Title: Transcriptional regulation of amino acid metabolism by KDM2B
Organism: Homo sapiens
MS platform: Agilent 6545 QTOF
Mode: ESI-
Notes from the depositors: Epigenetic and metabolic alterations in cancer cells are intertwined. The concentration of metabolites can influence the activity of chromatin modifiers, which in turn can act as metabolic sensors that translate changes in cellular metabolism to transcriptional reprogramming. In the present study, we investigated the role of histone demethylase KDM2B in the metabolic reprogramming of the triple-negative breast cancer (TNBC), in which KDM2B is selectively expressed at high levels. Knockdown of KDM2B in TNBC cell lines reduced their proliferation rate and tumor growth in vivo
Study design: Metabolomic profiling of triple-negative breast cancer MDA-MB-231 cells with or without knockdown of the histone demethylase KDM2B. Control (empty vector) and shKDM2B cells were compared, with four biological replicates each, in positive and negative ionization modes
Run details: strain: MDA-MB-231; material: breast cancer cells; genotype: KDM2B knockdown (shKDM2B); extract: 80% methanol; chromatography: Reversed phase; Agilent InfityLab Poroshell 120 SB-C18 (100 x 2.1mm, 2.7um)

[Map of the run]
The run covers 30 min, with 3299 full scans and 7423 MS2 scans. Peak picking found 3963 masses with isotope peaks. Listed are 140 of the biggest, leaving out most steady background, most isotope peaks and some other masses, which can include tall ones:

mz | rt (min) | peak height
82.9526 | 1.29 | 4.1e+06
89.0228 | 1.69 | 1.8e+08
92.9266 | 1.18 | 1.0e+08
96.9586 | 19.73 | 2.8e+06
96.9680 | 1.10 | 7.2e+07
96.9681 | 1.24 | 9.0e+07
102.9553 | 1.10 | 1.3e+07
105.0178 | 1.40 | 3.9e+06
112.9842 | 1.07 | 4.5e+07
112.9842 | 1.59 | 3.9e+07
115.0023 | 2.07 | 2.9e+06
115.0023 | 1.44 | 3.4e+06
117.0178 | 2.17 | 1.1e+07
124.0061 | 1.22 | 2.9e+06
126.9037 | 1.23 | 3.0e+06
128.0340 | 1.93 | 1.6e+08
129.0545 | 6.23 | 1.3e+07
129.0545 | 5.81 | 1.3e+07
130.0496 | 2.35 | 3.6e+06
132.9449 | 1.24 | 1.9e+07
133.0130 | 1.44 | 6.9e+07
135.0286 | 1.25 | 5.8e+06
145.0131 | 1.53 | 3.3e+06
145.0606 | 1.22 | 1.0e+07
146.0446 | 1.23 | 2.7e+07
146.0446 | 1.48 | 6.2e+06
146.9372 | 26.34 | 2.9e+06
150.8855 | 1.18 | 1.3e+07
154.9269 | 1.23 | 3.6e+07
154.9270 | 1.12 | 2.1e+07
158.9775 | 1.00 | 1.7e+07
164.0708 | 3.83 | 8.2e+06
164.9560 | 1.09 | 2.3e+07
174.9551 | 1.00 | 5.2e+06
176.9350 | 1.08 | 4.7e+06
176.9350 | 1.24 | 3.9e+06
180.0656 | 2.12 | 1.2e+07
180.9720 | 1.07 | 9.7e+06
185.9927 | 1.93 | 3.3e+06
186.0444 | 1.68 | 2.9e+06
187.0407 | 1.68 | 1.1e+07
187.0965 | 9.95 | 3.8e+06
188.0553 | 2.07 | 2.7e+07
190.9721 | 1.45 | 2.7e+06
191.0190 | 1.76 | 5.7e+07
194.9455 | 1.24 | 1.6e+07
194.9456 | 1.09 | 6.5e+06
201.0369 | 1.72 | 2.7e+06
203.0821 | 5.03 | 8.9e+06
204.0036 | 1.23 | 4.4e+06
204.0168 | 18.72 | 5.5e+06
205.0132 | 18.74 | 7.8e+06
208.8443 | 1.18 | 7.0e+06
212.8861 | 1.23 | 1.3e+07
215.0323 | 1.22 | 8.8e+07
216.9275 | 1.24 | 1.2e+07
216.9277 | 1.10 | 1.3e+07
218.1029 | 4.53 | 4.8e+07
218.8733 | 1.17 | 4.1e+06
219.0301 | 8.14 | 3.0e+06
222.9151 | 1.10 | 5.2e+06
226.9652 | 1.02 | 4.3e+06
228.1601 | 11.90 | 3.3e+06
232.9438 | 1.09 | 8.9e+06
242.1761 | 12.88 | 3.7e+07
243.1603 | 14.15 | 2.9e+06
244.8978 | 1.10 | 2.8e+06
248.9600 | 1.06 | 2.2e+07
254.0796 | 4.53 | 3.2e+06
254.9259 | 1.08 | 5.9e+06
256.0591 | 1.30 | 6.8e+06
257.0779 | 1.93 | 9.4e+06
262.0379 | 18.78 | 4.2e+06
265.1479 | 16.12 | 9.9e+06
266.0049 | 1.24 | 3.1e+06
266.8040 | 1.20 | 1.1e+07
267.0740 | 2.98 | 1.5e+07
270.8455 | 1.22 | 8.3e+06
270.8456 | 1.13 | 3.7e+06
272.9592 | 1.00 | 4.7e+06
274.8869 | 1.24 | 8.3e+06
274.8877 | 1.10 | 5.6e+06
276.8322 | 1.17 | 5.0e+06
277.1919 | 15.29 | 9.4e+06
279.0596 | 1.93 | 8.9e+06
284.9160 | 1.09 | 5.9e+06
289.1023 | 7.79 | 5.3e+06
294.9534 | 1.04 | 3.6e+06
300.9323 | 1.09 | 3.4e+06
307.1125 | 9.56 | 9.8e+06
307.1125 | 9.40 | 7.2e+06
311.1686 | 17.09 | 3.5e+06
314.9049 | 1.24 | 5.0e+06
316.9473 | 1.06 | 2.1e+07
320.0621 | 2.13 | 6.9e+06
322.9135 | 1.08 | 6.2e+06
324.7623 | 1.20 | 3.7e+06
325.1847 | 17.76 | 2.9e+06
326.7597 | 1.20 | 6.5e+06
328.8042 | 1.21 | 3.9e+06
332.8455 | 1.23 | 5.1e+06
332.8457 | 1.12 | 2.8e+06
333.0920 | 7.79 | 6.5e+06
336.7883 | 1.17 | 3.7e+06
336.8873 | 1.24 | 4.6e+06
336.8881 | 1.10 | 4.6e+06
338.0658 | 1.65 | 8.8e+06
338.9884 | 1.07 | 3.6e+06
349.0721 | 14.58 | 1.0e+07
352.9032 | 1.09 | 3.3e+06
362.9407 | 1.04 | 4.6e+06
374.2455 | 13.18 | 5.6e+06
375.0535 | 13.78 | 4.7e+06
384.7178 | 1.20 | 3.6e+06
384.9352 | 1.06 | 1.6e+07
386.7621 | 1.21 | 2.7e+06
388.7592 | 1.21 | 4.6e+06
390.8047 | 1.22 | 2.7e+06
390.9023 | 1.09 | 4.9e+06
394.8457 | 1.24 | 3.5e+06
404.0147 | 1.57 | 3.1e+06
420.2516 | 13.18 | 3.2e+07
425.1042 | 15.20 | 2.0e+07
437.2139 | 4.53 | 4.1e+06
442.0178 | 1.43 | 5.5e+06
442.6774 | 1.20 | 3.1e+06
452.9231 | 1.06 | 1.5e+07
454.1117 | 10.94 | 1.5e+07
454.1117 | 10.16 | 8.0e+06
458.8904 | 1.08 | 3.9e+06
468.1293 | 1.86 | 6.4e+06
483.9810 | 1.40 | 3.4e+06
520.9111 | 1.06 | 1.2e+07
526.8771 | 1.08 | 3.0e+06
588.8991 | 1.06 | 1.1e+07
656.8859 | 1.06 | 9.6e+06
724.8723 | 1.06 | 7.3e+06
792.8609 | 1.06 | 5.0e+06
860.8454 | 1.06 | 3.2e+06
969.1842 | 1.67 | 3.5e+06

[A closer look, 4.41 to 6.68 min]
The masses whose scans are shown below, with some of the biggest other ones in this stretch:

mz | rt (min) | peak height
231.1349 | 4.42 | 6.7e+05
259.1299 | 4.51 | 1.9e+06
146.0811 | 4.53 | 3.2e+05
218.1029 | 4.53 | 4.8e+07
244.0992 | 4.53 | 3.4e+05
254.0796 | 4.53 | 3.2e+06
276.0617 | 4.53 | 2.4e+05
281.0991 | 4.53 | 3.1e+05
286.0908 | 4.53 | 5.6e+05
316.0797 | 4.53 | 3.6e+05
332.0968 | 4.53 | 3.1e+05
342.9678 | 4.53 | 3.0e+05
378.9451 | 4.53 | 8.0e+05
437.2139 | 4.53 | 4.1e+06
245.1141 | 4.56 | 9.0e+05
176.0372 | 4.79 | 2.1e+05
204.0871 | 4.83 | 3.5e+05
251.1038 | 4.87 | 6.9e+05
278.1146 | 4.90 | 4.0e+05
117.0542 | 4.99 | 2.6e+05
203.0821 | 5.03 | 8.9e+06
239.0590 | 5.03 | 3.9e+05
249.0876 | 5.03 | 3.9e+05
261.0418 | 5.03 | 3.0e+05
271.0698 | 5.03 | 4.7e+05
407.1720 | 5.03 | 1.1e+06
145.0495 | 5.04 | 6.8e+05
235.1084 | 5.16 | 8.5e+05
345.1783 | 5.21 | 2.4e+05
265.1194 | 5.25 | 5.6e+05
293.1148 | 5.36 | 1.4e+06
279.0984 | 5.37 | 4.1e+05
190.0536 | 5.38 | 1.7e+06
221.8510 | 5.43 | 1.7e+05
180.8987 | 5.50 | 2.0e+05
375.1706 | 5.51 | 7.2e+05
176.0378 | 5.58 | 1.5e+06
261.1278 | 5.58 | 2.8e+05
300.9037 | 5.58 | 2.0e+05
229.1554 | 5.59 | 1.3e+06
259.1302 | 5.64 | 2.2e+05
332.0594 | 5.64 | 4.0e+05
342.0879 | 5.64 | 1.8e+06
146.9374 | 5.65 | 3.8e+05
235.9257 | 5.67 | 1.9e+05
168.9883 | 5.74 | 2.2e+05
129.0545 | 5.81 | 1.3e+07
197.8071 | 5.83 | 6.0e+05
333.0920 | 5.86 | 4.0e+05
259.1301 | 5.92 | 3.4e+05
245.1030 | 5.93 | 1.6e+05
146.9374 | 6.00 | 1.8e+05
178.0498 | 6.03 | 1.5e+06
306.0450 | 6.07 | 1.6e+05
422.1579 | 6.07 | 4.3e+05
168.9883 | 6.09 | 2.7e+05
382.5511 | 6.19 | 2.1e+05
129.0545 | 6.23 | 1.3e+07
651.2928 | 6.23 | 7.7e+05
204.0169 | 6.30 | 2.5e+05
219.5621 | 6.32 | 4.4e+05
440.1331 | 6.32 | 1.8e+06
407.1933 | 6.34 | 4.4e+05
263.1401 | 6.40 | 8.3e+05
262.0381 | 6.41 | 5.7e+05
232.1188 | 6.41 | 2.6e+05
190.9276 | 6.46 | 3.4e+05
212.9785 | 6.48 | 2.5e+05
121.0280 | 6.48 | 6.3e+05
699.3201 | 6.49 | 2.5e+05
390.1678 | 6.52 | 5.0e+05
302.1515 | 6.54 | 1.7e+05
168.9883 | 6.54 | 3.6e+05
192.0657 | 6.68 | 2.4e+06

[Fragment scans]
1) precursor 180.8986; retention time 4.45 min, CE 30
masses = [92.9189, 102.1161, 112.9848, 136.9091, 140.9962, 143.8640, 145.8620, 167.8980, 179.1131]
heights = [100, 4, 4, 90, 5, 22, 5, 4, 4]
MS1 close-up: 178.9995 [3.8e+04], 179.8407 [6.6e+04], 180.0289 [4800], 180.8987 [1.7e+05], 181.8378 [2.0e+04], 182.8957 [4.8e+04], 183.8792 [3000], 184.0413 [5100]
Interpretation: Reads as inorganic or metal-containing ion.

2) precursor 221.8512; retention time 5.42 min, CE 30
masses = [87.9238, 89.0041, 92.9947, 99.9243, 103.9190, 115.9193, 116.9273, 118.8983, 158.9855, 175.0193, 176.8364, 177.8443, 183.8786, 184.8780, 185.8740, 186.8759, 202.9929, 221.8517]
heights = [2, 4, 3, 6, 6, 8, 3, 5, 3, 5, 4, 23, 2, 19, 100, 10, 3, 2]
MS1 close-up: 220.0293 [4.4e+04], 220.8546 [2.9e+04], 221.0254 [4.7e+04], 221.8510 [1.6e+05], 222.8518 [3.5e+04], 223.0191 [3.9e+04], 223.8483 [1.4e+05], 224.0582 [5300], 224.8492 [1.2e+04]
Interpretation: Reads as inorganic or metal-containing ion.

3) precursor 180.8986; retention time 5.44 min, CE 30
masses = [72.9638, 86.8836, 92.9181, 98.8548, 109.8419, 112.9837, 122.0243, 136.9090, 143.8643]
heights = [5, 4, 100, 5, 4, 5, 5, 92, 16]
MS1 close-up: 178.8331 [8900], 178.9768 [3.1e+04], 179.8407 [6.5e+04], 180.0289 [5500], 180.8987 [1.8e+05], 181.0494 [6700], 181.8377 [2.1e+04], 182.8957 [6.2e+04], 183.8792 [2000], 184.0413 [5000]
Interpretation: Reads as inorganic or metal-containing ion.

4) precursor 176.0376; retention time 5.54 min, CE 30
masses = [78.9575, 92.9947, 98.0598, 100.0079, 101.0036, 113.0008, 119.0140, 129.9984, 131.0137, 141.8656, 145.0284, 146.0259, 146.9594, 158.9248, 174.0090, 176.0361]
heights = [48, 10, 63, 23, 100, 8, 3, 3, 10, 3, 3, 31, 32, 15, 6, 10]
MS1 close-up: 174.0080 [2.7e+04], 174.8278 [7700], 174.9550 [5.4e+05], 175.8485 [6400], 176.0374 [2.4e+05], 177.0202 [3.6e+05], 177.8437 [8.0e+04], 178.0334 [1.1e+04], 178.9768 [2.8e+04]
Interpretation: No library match. Formula: undetermined. Mass differences fit CH2O to 146.0259, C2H5NO2 to 101.0036.

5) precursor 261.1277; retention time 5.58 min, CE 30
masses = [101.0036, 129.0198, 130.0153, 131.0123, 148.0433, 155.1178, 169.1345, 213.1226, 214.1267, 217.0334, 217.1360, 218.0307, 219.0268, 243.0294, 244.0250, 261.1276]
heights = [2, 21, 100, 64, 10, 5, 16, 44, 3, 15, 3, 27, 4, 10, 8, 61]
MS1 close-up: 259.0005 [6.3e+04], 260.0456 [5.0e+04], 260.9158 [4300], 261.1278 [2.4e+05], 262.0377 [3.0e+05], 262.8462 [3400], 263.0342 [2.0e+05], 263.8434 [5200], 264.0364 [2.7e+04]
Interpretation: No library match. Formula: undetermined. Mass differences fit CH4S to 213.1226.

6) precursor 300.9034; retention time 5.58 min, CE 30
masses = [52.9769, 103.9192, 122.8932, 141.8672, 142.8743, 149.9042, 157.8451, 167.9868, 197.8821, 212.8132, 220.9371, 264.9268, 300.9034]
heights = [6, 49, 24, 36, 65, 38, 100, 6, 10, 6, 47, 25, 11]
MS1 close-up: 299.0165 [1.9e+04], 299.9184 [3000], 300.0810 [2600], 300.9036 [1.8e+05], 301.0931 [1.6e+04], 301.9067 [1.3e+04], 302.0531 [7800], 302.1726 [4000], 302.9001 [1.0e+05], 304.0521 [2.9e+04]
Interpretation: Reads as inorganic or metal-containing ion.

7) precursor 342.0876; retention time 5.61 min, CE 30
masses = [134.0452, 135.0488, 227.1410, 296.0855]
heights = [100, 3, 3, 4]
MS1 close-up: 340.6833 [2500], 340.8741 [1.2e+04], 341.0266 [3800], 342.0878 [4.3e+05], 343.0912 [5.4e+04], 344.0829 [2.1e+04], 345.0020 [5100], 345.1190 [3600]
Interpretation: [M+HCOO]- of C11H15N5O3S, probably 5'-methylthioadenosine, CSCC1OC(n2cnc3c(N)ncnc32)C(O)C1O.
Chance of each structure for C11H15N5O3S [M+HCOO]-: 5'-methylthioadenosine, CSCC1OC(n2cnc3c(N)ncnc32)C(O)C1O (0.82); other (0.18)

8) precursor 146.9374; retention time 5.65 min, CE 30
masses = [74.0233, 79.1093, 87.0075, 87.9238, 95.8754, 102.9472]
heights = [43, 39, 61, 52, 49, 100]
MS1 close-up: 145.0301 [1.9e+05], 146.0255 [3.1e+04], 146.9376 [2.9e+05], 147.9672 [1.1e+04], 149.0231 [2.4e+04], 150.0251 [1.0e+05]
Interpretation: Reads as inorganic or metal-containing ion. A better scan would help confirm this.

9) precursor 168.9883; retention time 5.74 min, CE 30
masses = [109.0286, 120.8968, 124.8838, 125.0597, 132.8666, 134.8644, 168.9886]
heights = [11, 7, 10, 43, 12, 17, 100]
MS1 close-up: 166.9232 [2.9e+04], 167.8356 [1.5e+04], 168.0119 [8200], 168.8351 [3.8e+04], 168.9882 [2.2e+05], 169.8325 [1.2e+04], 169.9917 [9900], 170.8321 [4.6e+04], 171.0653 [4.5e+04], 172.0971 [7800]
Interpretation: Reads as inorganic or metal-containing ion. A better scan would help confirm this.

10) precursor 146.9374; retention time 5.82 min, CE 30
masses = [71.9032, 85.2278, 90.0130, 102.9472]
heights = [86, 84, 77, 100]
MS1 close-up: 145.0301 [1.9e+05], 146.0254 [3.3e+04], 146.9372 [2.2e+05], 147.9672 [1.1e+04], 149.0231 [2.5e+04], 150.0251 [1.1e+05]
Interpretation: Reads as inorganic or metal-containing ion. A better scan would help confirm this.

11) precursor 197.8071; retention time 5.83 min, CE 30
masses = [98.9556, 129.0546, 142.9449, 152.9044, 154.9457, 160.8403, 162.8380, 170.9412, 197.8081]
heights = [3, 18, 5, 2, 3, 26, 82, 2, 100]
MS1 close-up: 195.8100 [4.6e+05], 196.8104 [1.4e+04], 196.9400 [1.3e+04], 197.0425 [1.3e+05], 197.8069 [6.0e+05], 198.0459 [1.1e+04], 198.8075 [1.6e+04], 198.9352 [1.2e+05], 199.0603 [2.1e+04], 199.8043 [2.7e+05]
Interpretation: Reads as inorganic or metal-containing ion.

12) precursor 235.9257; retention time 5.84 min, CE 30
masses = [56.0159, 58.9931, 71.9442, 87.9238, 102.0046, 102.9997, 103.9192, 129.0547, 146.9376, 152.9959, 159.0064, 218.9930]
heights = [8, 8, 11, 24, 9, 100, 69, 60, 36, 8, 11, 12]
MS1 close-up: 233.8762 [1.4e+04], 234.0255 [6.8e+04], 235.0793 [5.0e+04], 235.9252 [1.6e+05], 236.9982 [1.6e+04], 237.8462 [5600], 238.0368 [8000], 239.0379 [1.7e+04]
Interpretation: Reads as inorganic or metal-containing ion.

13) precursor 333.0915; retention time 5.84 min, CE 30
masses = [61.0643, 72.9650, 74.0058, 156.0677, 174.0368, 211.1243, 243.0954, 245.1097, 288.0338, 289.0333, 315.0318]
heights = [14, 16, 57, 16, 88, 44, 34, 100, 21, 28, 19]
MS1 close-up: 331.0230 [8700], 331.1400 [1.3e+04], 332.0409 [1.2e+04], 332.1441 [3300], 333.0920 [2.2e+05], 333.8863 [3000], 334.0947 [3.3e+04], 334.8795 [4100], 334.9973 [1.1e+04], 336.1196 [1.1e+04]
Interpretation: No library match. Candidate ion formulas, none certain: C16H17N2O4S-, score 0.68. The first would be C16H18N2O4S as [M-H]-. Assuming C16H17N2O4S-: fragment formulas: 245.1097 C14H17N2S-, 174.0368 C10H8NS-.

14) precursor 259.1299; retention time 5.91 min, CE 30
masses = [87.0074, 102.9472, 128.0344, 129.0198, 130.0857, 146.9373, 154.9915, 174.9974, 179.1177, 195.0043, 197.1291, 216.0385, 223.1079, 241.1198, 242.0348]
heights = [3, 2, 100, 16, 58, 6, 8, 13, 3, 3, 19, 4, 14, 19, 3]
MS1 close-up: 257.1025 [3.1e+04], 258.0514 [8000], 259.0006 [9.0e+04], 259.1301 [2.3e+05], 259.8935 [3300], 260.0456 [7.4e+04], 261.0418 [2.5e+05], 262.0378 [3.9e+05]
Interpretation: Best ion formula, uncertain: C11H19N2O5-. This spectrum alone may not be enough to confirm it.

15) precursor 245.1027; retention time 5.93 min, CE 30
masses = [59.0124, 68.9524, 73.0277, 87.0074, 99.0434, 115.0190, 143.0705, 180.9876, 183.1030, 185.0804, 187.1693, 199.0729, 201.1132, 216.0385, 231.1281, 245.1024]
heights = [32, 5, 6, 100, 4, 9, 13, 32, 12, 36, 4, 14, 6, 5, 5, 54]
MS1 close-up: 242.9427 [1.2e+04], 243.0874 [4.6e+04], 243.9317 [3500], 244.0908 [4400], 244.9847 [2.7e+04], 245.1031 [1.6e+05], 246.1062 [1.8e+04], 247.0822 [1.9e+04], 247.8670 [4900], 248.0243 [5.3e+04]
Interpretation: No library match. Formula: undetermined. Mass differences fit C2H4O2 to 185.0804.

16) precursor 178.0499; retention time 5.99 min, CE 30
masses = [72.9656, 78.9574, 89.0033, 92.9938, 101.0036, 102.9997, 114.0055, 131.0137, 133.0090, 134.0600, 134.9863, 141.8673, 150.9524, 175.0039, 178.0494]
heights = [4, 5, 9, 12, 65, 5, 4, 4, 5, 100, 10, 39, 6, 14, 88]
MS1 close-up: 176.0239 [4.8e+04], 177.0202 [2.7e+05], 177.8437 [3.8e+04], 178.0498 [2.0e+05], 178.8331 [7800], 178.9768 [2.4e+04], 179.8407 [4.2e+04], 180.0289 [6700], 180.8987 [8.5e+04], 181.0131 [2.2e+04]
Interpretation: C9H8NO3-; most likely C9H9NO3 as [M-H]-. No structure assigned.

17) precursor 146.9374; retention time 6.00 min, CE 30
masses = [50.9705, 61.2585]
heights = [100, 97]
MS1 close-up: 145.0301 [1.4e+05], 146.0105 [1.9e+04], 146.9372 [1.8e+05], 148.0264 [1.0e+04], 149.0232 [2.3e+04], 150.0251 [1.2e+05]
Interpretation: Reads as inorganic or metal-containing ion. A better scan would help confirm this.

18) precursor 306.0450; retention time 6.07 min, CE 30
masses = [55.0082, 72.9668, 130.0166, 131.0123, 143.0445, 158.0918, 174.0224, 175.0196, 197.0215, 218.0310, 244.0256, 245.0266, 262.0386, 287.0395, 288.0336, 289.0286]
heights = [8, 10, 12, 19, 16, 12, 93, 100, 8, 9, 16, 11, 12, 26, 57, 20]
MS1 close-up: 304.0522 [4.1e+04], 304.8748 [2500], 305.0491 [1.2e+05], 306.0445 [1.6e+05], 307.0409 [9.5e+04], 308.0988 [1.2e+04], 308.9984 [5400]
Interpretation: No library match. Formula: undetermined.

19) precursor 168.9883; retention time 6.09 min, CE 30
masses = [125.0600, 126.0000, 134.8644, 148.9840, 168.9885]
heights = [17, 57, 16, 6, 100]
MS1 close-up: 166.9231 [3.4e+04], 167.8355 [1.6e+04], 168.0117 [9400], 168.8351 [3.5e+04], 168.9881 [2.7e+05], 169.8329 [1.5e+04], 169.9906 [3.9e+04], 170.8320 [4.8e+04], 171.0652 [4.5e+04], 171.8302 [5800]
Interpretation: Reads as inorganic or metal-containing ion. A better scan would help confirm this.

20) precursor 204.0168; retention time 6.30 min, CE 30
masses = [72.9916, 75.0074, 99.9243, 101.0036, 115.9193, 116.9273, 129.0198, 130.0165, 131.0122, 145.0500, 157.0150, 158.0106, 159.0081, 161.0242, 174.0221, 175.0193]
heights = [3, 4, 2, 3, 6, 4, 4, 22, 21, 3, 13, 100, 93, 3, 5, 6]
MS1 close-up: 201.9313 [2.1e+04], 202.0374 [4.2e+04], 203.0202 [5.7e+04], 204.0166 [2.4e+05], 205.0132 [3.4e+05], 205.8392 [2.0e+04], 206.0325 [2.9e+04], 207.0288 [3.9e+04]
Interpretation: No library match. Formula: undetermined. Mass differences fit CH2O2 to 158.0106, C2H2O3 to 130.0165.

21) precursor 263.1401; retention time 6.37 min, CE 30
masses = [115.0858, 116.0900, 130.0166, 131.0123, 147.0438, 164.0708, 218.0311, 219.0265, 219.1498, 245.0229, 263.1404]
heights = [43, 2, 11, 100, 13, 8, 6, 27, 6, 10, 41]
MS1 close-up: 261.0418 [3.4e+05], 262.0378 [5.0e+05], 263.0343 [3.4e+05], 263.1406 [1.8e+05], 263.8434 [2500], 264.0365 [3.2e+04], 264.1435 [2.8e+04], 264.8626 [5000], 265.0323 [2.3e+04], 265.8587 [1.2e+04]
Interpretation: Assigned ions: 147.0438 C9H7O2-, 115.0858 C5H11N2O-. [M-H]- of C14H20N2O3; a weak lead is Valylphenylalanine, CC(C)C(N)C(=O)NC(Cc1ccccc1)C(=O)O or something close to it. Class: Carboxylic acids and derivatives. The spectrum may be mixed.

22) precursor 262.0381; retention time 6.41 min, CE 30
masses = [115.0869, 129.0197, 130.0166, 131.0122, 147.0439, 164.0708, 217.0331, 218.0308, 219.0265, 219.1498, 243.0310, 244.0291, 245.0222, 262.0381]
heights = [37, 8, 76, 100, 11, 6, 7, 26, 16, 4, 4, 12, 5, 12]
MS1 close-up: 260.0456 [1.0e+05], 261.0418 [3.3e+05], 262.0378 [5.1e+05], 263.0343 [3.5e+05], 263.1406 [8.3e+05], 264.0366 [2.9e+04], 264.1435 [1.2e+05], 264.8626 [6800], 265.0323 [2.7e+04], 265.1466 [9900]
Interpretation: Reads as metal adduct ion.

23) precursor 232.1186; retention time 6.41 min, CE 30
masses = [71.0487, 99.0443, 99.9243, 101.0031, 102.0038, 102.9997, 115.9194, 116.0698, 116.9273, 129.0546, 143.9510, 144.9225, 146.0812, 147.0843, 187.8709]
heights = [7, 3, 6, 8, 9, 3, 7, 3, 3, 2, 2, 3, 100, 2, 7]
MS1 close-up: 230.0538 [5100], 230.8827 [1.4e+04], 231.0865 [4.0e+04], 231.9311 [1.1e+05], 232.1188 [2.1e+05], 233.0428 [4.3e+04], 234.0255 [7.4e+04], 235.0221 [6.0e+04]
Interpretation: Best ion formula, uncertain: C10H18NO5-. This ion alone may not settle the call.

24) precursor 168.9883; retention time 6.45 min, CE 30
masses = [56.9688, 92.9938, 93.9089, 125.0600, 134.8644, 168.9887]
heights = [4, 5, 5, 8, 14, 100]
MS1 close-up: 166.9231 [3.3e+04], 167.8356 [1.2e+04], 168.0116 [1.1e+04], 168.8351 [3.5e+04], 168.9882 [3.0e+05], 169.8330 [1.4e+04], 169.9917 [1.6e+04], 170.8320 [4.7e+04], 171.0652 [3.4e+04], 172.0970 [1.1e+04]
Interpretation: Reads as inorganic or metal-containing ion.

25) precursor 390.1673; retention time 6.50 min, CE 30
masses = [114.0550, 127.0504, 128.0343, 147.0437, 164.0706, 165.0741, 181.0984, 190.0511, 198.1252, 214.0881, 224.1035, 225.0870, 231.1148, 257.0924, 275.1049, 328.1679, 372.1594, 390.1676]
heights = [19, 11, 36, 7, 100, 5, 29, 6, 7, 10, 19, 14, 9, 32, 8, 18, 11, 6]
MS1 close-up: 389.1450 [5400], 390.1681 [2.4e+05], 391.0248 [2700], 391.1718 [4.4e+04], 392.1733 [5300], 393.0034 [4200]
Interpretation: Fragment formulas: 164.0706 C9H10NO2-, 128.0343 C5H6NO3-, 114.0550 C5H8NO2-. [M-H]- of C19H25N3O6; probably Pro-Glu-Phe, O=C(O)CCC(NC(=O)C1CCCN1)C(=O)NC(Cc1ccccc1)C(=O)O or a near isomer. Class: Carboxylic acids and derivatives.

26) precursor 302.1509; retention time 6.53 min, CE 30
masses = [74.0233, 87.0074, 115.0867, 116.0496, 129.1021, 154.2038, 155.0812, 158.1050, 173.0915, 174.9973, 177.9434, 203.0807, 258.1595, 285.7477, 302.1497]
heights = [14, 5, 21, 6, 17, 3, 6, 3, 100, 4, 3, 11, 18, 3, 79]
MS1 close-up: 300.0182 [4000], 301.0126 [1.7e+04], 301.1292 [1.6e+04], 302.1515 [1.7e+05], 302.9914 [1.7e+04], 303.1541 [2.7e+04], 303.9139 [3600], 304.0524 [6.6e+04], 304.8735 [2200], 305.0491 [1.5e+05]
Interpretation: Peaks explained: 258.1595 C15H20N3O-, 173.0915 C7H13N2O3-, 129.1021 C6H13N2O-, 115.0867 C5H11N2O-. [M-H]- of C16H21N3O3; probably Val-trp, CC(C)C(N)C(=O)NC(Cc1c[nH]c2ccccc12)C(=O)O or a near isomer. Class: Carboxylic acids and derivatives.

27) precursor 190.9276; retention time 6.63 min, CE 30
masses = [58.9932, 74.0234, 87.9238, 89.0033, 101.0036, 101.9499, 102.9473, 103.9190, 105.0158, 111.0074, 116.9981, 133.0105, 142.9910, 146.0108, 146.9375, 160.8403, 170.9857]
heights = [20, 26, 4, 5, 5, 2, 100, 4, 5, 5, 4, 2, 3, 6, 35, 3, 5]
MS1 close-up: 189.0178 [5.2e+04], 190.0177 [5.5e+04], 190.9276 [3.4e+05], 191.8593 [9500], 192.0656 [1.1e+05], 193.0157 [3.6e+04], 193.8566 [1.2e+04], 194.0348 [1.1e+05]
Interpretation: Reads as inorganic or metal-containing ion.

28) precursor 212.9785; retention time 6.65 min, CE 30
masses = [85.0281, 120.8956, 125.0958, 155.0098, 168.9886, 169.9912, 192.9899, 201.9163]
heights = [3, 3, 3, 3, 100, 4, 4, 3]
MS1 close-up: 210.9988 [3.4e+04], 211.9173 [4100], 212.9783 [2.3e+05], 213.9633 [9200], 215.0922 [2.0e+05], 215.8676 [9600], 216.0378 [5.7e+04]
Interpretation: [M-H]- of C4HF7O2; probably PFBA, O=C(O)C(F)(F)C(F)(F)C(F)(F)F or a near isomer. Class: Alkyl halides.
Chance of each structure for C4HF7O2 [M-H]-: PFBA, O=C(O)C(F)(F)C(F)(F)C(F)(F)F (0.48); other (0.52)

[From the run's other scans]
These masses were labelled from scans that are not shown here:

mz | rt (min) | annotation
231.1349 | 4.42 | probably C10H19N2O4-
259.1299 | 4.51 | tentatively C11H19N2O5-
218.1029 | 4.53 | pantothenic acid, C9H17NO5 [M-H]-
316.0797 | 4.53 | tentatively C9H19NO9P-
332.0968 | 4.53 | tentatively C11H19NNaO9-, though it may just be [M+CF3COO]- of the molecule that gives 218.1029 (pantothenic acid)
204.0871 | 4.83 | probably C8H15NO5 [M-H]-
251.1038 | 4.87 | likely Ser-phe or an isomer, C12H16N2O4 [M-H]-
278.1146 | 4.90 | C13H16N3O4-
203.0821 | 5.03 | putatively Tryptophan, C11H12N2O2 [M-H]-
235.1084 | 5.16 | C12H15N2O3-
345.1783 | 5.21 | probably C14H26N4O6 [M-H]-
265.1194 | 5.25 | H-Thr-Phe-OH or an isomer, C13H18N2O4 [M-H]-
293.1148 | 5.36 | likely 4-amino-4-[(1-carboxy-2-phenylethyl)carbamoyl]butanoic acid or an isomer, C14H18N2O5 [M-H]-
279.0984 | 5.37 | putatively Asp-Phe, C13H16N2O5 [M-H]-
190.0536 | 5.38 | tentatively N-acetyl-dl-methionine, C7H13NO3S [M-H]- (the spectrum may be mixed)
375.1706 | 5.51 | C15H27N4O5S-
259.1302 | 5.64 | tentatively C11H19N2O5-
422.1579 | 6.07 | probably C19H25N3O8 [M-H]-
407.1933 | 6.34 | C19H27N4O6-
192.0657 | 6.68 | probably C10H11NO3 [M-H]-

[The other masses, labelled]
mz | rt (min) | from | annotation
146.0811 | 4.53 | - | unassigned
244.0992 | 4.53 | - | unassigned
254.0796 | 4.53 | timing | probably [M+Cl]- of the molecule that gives 218.1029 (pantothenic acid)
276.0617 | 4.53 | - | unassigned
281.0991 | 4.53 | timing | probably [M+NO3]- of the molecule that gives 218.1029 (pantothenic acid)
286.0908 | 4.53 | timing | probably [M-H+HCOONa]- of the molecule that gives 218.1029 (pantothenic acid)
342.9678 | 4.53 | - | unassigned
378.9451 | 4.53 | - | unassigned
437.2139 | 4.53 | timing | probably [2M-H]- of the molecule that gives 218.1029 (pantothenic acid)
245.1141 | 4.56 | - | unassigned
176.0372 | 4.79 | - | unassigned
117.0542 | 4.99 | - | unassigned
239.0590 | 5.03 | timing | probably [M+Cl]- of the molecule that gives 203.0821 (putatively Tryptophan)
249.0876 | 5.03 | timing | probably [M+HCOO]- of the molecule that gives 203.0821 (putatively Tryptophan)
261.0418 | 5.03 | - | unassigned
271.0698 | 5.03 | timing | probably [M-H+HCOONa]- of the molecule that gives 203.0821 (putatively Tryptophan)
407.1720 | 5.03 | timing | probably [2M-H]- of the molecule that gives 203.0821 (putatively Tryptophan)
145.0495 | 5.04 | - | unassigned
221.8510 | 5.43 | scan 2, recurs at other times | probably an inorganic or metal-containing ion (perhaps background, or a peak's tail)
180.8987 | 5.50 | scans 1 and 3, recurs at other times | probably an inorganic or metal-containing ion (perhaps background, or a peak's tail)
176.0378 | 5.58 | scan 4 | unassigned
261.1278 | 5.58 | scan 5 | unassigned
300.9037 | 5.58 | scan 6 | probably an inorganic or metal-containing ion
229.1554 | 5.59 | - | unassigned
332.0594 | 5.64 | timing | probably [M+Cl]- of the molecule that gives 342.0879 (likely 5'-methylthioadenosine)
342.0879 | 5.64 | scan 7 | likely 5'-methylthioadenosine, C11H15N5O3S [M+HCOO]-
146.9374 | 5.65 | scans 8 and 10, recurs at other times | probably an inorganic or metal-containing ion (perhaps background, or a peak's tail)
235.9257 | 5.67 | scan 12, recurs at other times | probably an inorganic or metal-containing ion (perhaps background, or a peak's tail)
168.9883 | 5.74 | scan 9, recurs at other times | probably an inorganic or metal-containing ion (perhaps background, or a peak's tail)
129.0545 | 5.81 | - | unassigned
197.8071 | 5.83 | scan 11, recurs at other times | probably an inorganic or metal-containing ion (perhaps background, or a peak's tail)
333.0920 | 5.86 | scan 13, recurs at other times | unassigned (perhaps background, or a peak's tail)
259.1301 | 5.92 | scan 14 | tentatively C11H19N2O5-
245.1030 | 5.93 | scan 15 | unassigned
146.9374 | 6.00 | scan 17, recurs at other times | probably an inorganic or metal-containing ion (perhaps background, or a peak's tail)
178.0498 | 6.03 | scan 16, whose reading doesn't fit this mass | unassigned
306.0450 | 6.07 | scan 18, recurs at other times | unassigned (perhaps background, or a peak's tail)
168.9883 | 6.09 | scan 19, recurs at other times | probably an inorganic or metal-containing ion (perhaps background, or a peak's tail)
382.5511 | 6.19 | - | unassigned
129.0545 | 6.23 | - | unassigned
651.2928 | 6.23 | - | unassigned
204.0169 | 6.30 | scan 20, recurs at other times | unassigned (perhaps background, or a peak's tail)
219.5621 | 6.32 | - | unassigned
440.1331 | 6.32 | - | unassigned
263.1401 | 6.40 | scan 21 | tentatively Valylphenylalanine or an isomer, C14H20N2O3 [M-H]- (the spectrum may be mixed)
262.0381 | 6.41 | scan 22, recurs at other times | probably a metal adduct ion (perhaps background, or a peak's tail)
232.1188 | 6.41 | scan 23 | tentatively C10H18NO5-
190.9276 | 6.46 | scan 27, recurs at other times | probably an inorganic or metal-containing ion (perhaps background, or a peak's tail)
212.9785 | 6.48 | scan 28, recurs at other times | likely PFBA or an isomer, C4HF7O2 [M-H]-, usually a lab contaminant (perhaps background, or a peak's tail)
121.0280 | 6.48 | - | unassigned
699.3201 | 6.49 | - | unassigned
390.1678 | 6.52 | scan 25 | likely Pro-Glu-Phe or an isomer, C19H25N3O6 [M-H]-
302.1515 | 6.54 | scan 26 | likely Val-trp or an isomer, C16H21N3O3 [M-H]-
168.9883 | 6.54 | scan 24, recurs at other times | probably an inorganic or metal-containing ion (perhaps background, or a peak's tail)

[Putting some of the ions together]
- At 4.53 min, 5 masses probably come from one molecule, pantothenic acid (C9H17NO5): 218.1029 [M-H]-, 254.0796 [M+Cl]-, 281.0991 [M+NO3]-, 286.0908 [M-H+HCOONa]- and 437.2139 [2M-H]-.
- At 5.03 min, 5 masses probably come from one molecule, putatively Tryptophan (C11H12N2O2): 203.0821 [M-H]-, 249.0876 [M+HCOO]-, 239.0590 [M+Cl]-, 271.0698 [M-H+HCOONa]- and 407.1720 [2M-H]-.
- At 5.64 min, 2 masses probably come from one molecule, likely 5'-methylthioadenosine (C11H15N5O3S): 342.0879 [M+HCOO]- and 332.0594 [M+Cl]-.